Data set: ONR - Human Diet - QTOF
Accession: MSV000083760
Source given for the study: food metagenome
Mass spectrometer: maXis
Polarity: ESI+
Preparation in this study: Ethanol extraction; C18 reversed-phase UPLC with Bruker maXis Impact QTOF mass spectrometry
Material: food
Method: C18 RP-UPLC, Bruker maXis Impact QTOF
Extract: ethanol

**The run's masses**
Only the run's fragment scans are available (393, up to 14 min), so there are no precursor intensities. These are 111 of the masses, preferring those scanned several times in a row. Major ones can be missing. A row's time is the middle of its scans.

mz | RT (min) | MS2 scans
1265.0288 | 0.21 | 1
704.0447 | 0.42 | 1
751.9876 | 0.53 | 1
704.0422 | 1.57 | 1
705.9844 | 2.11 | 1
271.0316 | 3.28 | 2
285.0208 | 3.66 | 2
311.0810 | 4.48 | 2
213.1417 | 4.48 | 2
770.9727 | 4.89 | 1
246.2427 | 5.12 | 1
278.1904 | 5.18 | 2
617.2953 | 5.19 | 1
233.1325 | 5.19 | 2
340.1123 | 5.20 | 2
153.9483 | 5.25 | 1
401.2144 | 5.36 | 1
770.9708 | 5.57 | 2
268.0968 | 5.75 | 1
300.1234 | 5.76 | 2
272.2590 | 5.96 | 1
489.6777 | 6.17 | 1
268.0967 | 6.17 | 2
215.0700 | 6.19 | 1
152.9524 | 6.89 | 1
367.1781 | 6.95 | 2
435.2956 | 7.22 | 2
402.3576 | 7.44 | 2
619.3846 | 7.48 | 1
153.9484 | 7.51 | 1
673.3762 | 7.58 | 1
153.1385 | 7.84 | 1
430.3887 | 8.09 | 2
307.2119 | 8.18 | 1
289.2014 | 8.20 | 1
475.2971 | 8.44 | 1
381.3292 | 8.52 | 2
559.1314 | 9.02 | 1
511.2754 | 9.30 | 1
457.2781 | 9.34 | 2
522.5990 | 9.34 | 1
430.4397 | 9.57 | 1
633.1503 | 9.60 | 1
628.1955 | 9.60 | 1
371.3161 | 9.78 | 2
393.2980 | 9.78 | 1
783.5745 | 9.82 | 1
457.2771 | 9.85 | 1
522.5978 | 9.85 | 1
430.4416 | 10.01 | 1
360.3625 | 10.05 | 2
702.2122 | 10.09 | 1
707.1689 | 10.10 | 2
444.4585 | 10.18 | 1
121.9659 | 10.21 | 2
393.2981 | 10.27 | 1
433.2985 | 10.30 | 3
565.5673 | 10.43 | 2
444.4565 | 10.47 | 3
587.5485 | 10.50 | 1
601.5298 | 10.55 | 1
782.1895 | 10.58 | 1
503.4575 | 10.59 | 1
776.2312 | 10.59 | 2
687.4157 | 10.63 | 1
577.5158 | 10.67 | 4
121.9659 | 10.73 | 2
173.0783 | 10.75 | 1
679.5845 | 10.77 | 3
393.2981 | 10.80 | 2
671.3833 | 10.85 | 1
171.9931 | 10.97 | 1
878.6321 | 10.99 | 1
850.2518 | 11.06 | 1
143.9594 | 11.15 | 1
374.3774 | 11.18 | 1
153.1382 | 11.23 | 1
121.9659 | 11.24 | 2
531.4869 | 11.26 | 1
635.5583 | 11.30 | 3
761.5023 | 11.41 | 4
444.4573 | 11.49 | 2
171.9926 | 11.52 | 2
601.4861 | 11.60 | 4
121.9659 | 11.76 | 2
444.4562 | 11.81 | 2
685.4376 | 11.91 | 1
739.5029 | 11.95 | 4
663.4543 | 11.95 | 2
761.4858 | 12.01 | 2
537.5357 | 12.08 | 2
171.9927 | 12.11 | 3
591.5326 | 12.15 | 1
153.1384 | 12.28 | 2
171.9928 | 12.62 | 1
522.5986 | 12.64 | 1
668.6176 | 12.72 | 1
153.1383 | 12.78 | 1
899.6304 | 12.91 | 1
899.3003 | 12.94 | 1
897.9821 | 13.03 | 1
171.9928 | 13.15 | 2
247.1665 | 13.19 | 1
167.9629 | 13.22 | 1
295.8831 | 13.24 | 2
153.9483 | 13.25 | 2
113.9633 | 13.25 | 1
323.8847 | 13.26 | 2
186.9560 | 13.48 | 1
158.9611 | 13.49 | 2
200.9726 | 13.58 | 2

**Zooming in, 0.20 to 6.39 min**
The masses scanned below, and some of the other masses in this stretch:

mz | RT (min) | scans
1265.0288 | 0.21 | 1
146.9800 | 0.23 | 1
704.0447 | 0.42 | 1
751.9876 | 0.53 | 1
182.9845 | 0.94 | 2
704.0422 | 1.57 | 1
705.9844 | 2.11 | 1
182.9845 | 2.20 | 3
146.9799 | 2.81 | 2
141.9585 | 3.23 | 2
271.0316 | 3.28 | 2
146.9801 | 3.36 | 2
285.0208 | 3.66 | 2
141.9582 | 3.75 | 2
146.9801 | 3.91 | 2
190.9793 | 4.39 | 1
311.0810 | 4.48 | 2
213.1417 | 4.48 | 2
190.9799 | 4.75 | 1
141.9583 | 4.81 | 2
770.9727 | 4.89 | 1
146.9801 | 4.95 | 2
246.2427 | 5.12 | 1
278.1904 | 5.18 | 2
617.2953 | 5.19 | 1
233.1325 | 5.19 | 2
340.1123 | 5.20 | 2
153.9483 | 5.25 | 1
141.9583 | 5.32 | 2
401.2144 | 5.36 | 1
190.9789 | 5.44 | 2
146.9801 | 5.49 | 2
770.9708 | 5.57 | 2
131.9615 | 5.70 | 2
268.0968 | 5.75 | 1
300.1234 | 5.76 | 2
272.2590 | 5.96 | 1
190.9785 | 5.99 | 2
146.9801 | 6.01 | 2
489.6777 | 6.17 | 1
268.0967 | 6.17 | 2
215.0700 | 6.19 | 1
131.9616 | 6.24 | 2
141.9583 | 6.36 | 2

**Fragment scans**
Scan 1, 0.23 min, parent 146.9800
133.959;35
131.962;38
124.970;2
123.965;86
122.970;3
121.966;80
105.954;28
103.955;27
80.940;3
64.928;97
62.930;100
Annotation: Reads as inorganic or metal-containing ion. Estimated probability 0.80.

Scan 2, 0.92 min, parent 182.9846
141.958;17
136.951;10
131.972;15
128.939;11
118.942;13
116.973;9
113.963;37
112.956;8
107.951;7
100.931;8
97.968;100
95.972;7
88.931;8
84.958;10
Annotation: Reads as inorganic or metal-containing ion. Estimated probability 0.80.

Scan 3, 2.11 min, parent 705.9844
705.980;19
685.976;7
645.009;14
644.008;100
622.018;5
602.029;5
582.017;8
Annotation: No formula scored well. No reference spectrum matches.

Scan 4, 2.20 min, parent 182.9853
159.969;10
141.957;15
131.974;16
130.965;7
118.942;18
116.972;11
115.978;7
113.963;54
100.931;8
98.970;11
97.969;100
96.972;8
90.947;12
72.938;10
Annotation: Reads as inorganic or metal-containing ion. Estimated probability 0.80.

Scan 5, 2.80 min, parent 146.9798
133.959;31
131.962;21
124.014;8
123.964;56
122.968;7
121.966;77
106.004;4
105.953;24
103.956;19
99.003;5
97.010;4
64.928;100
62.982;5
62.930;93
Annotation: Reads as inorganic or metal-containing ion. Estimated probability 0.80.

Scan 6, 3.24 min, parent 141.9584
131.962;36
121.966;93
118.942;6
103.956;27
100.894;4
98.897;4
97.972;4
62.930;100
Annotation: Reads as inorganic or metal-containing ion. Estimated probability 0.80.

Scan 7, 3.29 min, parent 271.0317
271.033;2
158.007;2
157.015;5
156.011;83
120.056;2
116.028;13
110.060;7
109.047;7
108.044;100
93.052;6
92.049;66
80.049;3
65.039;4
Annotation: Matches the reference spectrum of sulfamethizole. Formula C9H10N4O2S2, ion [M+H]+, structure Cc1nnc(NS(=O)(=O)c2ccc(N)cc2)s1. (Benzene and substituted derivatives).
Peaks: m/z 65.039 C5H5+; m/z 80.049 C5H6N+; m/z 92.049 C6H6N+; m/z 108.044 C6H6NO+; m/z 110.060 C6H8NO+; m/z 116.028 C3H6N3S+; m/z 120.056 C6H6N3+; m/z 156.011 C6H6NO2S+; m/z 271.033 C9H11N4O2S2+ precursor

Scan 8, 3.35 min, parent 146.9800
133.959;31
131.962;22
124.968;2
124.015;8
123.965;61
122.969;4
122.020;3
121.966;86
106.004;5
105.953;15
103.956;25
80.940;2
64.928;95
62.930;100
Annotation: Reads as inorganic or metal-containing ion. Estimated probability 0.80.

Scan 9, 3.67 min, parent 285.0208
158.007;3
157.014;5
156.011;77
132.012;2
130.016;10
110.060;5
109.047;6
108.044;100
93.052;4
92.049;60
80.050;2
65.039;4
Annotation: Sulfachloropyridazine, C10H9ClN4O2S, [M+H]+, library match (level 2). SMILES Nc1ccc(S(=O)(=O)Nc2ccc(Cl)nn2)cc1. Belongs to Benzenoids / Benzene and substituted derivatives.
Peaks: m/z 65.039 C5H5+; m/z 80.050 C5H6N+; m/z 92.049 C6H6N+; m/z 108.044 C6H6NO+; m/z 110.060 C6H8NO+; m/z 130.016 C4H5ClN3+; m/z 156.011 C6H6NO2S+

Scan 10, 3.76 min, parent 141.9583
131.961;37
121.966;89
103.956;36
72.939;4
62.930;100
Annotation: Reads as inorganic or metal-containing ion. Estimated probability 0.80.

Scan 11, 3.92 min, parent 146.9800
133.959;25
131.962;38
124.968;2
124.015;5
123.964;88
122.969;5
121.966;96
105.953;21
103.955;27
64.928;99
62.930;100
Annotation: Reads as inorganic or metal-containing ion. Estimated probability 0.80.

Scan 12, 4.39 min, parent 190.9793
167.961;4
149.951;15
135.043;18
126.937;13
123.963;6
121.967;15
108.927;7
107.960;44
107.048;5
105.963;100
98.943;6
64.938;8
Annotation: Reads as inorganic or metal-containing ion. Estimated probability 0.80.

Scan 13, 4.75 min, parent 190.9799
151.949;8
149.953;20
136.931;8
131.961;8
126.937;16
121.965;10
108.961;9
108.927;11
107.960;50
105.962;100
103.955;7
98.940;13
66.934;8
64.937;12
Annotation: Reads as inorganic or metal-containing ion. Estimated probability 0.80.

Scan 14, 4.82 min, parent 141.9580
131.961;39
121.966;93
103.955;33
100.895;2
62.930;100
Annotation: Reads as inorganic or metal-containing ion. Estimated probability 0.80.

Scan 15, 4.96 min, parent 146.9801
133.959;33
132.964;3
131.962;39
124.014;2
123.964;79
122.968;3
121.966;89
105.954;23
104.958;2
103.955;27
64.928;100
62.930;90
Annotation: Reads as inorganic or metal-containing ion. Estimated probability 0.80.

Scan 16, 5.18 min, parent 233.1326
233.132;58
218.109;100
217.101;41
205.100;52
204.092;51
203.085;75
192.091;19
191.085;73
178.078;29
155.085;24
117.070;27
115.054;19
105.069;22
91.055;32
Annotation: Composition C18H17+; not identified further. Estimated probability 1.00. Class: Dibenzocycloheptenes.
Peaks: m/z 91.055 C7H7+; m/z 105.069 C8H9+; m/z 115.054 C9H7+; m/z 117.070 C9H9+; m/z 155.085 C12H11+ loss of C6H6; m/z 178.078 C14H10+•; m/z 191.085 C15H11+ loss of C3H6; m/z 203.085 C16H11+ loss of C2H6; m/z 217.101 C17H13+ loss of CH4; m/z 218.109 C17H14+•; m/z 233.132 C18H17+ precursor

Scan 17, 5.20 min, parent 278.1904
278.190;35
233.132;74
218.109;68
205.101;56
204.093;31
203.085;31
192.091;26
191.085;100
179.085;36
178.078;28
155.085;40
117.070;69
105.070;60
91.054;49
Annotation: Composition C20H24N+; not identified further. Estimated probability 1.00. Class: Dibenzocycloheptenes.
Peaks: m/z 91.054 C7H7+; m/z 105.070 C8H9+; m/z 117.070 C9H9+; m/z 155.085 C12H11+; m/z 178.078 C14H10+•; m/z 179.085 C14H11+ loss of C6H13N; m/z 191.085 C15H11+ loss of C5H13N; m/z 204.093 C16H12+•; m/z 205.101 C16H13+ loss of C4H11N; m/z 218.109 C17H14+•; m/z 233.132 C18H17+ loss of C2H7N; m/z 278.190 C20H24N+ precursor

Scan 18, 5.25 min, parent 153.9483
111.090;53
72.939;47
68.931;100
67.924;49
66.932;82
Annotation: Reads as inorganic or metal-containing ion. Estimated probability 0.65.

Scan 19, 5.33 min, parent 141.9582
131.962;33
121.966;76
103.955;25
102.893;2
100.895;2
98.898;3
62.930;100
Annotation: Reads as inorganic or metal-containing ion. Estimated probability 0.80.

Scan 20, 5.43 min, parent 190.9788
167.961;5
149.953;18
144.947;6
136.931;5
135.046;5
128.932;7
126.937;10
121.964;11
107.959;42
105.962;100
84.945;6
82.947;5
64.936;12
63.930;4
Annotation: Reads as inorganic or metal-containing ion. Estimated probability 0.80.

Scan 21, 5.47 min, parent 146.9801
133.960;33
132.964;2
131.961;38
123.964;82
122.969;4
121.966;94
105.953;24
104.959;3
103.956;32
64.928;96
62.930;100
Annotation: Reads as inorganic or metal-containing ion. Estimated probability 0.80.

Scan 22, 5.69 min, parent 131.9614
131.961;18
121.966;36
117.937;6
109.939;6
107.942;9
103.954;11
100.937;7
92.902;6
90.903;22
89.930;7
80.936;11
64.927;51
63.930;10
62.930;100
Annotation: Reads as inorganic or metal-containing ion. Estimated probability 0.80.

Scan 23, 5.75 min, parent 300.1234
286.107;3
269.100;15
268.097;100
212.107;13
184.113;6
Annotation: C17H18NO4+; most likely C17H17NO4 as [M+H]+. No structure assigned. Estimated probability 1.00. Class: Coumarins and derivatives.
Ranked candidates for C17H17NO4 [M+H]+: COC(=O)c1cc2cc3c4c(c2oc1=O)CCCN4CCC3 (in silico) 0.20; other 0.80
Peaks: m/z 184.113 C13H14N+; m/z 212.107 C14H14NO+ loss of C3H4O3; m/z 268.097 C16H14NO3+ loss of CH4O

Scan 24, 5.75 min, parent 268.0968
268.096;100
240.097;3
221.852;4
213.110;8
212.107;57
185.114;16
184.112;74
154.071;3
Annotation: Composition C16H14NO3+; not identified further. Estimated probability 0.99. Class: Coumarins and derivatives.
Peaks: m/z 184.112 C13H14N+ loss of C3O3; m/z 212.107 C14H14NO+ loss of C2O2; m/z 268.096 C16H14NO3+ precursor

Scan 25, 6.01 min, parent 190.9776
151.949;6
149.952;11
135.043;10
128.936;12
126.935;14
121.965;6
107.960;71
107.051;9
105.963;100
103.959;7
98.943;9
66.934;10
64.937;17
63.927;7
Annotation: Reads as inorganic or metal-containing ion. Estimated probability 0.80.

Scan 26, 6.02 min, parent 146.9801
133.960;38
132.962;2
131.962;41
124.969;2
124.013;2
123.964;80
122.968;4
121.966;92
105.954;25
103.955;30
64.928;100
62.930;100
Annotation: Reads as inorganic or metal-containing ion. Estimated probability 0.80.

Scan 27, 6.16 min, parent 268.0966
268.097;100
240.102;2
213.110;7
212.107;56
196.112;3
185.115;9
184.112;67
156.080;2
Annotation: Composition C16H14NO3+; not identified further. Estimated probability 0.99. Class: Coumarins and derivatives.
Peaks: m/z 184.112 C13H14N+ loss of C3O3; m/z 196.112 C14H14N+ loss of C2O3; m/z 212.107 C14H14NO+ loss of C2O2; m/z 268.097 C16H14NO3+ precursor

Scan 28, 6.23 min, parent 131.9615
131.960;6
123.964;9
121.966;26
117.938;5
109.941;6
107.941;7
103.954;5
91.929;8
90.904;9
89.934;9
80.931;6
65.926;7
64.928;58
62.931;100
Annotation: Reads as inorganic or metal-containing ion. Estimated probability 0.80.

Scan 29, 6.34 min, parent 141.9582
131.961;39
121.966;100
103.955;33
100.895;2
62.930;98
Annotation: Reads as inorganic or metal-containing ion. Estimated probability 0.80.

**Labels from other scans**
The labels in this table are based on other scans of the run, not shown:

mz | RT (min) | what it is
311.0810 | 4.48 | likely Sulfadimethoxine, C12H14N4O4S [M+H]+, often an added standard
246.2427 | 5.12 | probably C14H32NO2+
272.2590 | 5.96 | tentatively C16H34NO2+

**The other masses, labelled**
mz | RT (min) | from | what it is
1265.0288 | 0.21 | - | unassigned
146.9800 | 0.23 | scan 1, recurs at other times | probably an inorganic or metal-containing ion (perhaps background, or a peak's tail)
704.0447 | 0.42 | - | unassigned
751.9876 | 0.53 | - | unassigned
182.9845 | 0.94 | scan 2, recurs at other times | probably an inorganic or metal-containing ion (perhaps background, or a peak's tail)
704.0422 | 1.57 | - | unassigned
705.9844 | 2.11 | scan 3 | unassigned
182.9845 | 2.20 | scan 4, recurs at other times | probably an inorganic or metal-containing ion (perhaps background, or a peak's tail)
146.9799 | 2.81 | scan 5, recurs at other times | probably an inorganic or metal-containing ion (perhaps background, or a peak's tail)
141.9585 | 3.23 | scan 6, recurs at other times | probably an inorganic or metal-containing ion (perhaps background, or a peak's tail)
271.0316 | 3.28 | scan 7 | putatively sulfamethizole, C9H10N4O2S2 [M+H]+, often an added standard
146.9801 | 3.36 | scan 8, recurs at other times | probably an inorganic or metal-containing ion (perhaps background, or a peak's tail)
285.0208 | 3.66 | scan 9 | putatively Sulfachloropyridazine, C10H9ClN4O2S [M+H]+, often an added standard
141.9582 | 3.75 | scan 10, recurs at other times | probably an inorganic or metal-containing ion (perhaps background, or a peak's tail)
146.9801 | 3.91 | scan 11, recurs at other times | probably an inorganic or metal-containing ion (perhaps background, or a peak's tail)
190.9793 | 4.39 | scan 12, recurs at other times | probably an inorganic or metal-containing ion (perhaps background, or a peak's tail)
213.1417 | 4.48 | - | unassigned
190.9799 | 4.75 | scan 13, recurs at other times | probably an inorganic or metal-containing ion (perhaps background, or a peak's tail)
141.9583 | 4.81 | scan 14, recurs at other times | probably an inorganic or metal-containing ion (perhaps background, or a peak's tail)
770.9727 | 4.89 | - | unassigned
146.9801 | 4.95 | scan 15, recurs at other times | probably an inorganic or metal-containing ion (perhaps background, or a peak's tail)
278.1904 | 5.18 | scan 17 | C20H24N+
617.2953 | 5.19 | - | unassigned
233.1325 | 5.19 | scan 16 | C18H17+
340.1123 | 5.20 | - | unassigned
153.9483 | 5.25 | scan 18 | probably an inorganic or metal-containing ion
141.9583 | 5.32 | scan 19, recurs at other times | probably an inorganic or metal-containing ion (perhaps background, or a peak's tail)
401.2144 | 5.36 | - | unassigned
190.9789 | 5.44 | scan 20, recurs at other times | probably an inorganic or metal-containing ion (perhaps background, or a peak's tail)
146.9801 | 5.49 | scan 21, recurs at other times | probably an inorganic or metal-containing ion (perhaps background, or a peak's tail)
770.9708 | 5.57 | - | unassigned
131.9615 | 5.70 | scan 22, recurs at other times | probably an inorganic or metal-containing ion (perhaps background, or a peak's tail)
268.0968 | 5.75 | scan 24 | C16H14NO3+
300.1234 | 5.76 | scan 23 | probably C17H17NO4 [M+H]+
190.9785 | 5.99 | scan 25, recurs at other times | probably an inorganic or metal-containing ion (perhaps background, or a peak's tail)
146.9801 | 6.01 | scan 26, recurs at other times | probably an inorganic or metal-containing ion (perhaps background, or a peak's tail)
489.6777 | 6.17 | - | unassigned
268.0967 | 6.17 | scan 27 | C16H14NO3+
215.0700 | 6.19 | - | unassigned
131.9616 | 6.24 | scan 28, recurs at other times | probably an inorganic or metal-containing ion (perhaps background, or a peak's tail)
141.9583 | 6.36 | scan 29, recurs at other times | probably an inorganic or metal-containing ion (perhaps background, or a peak's tail)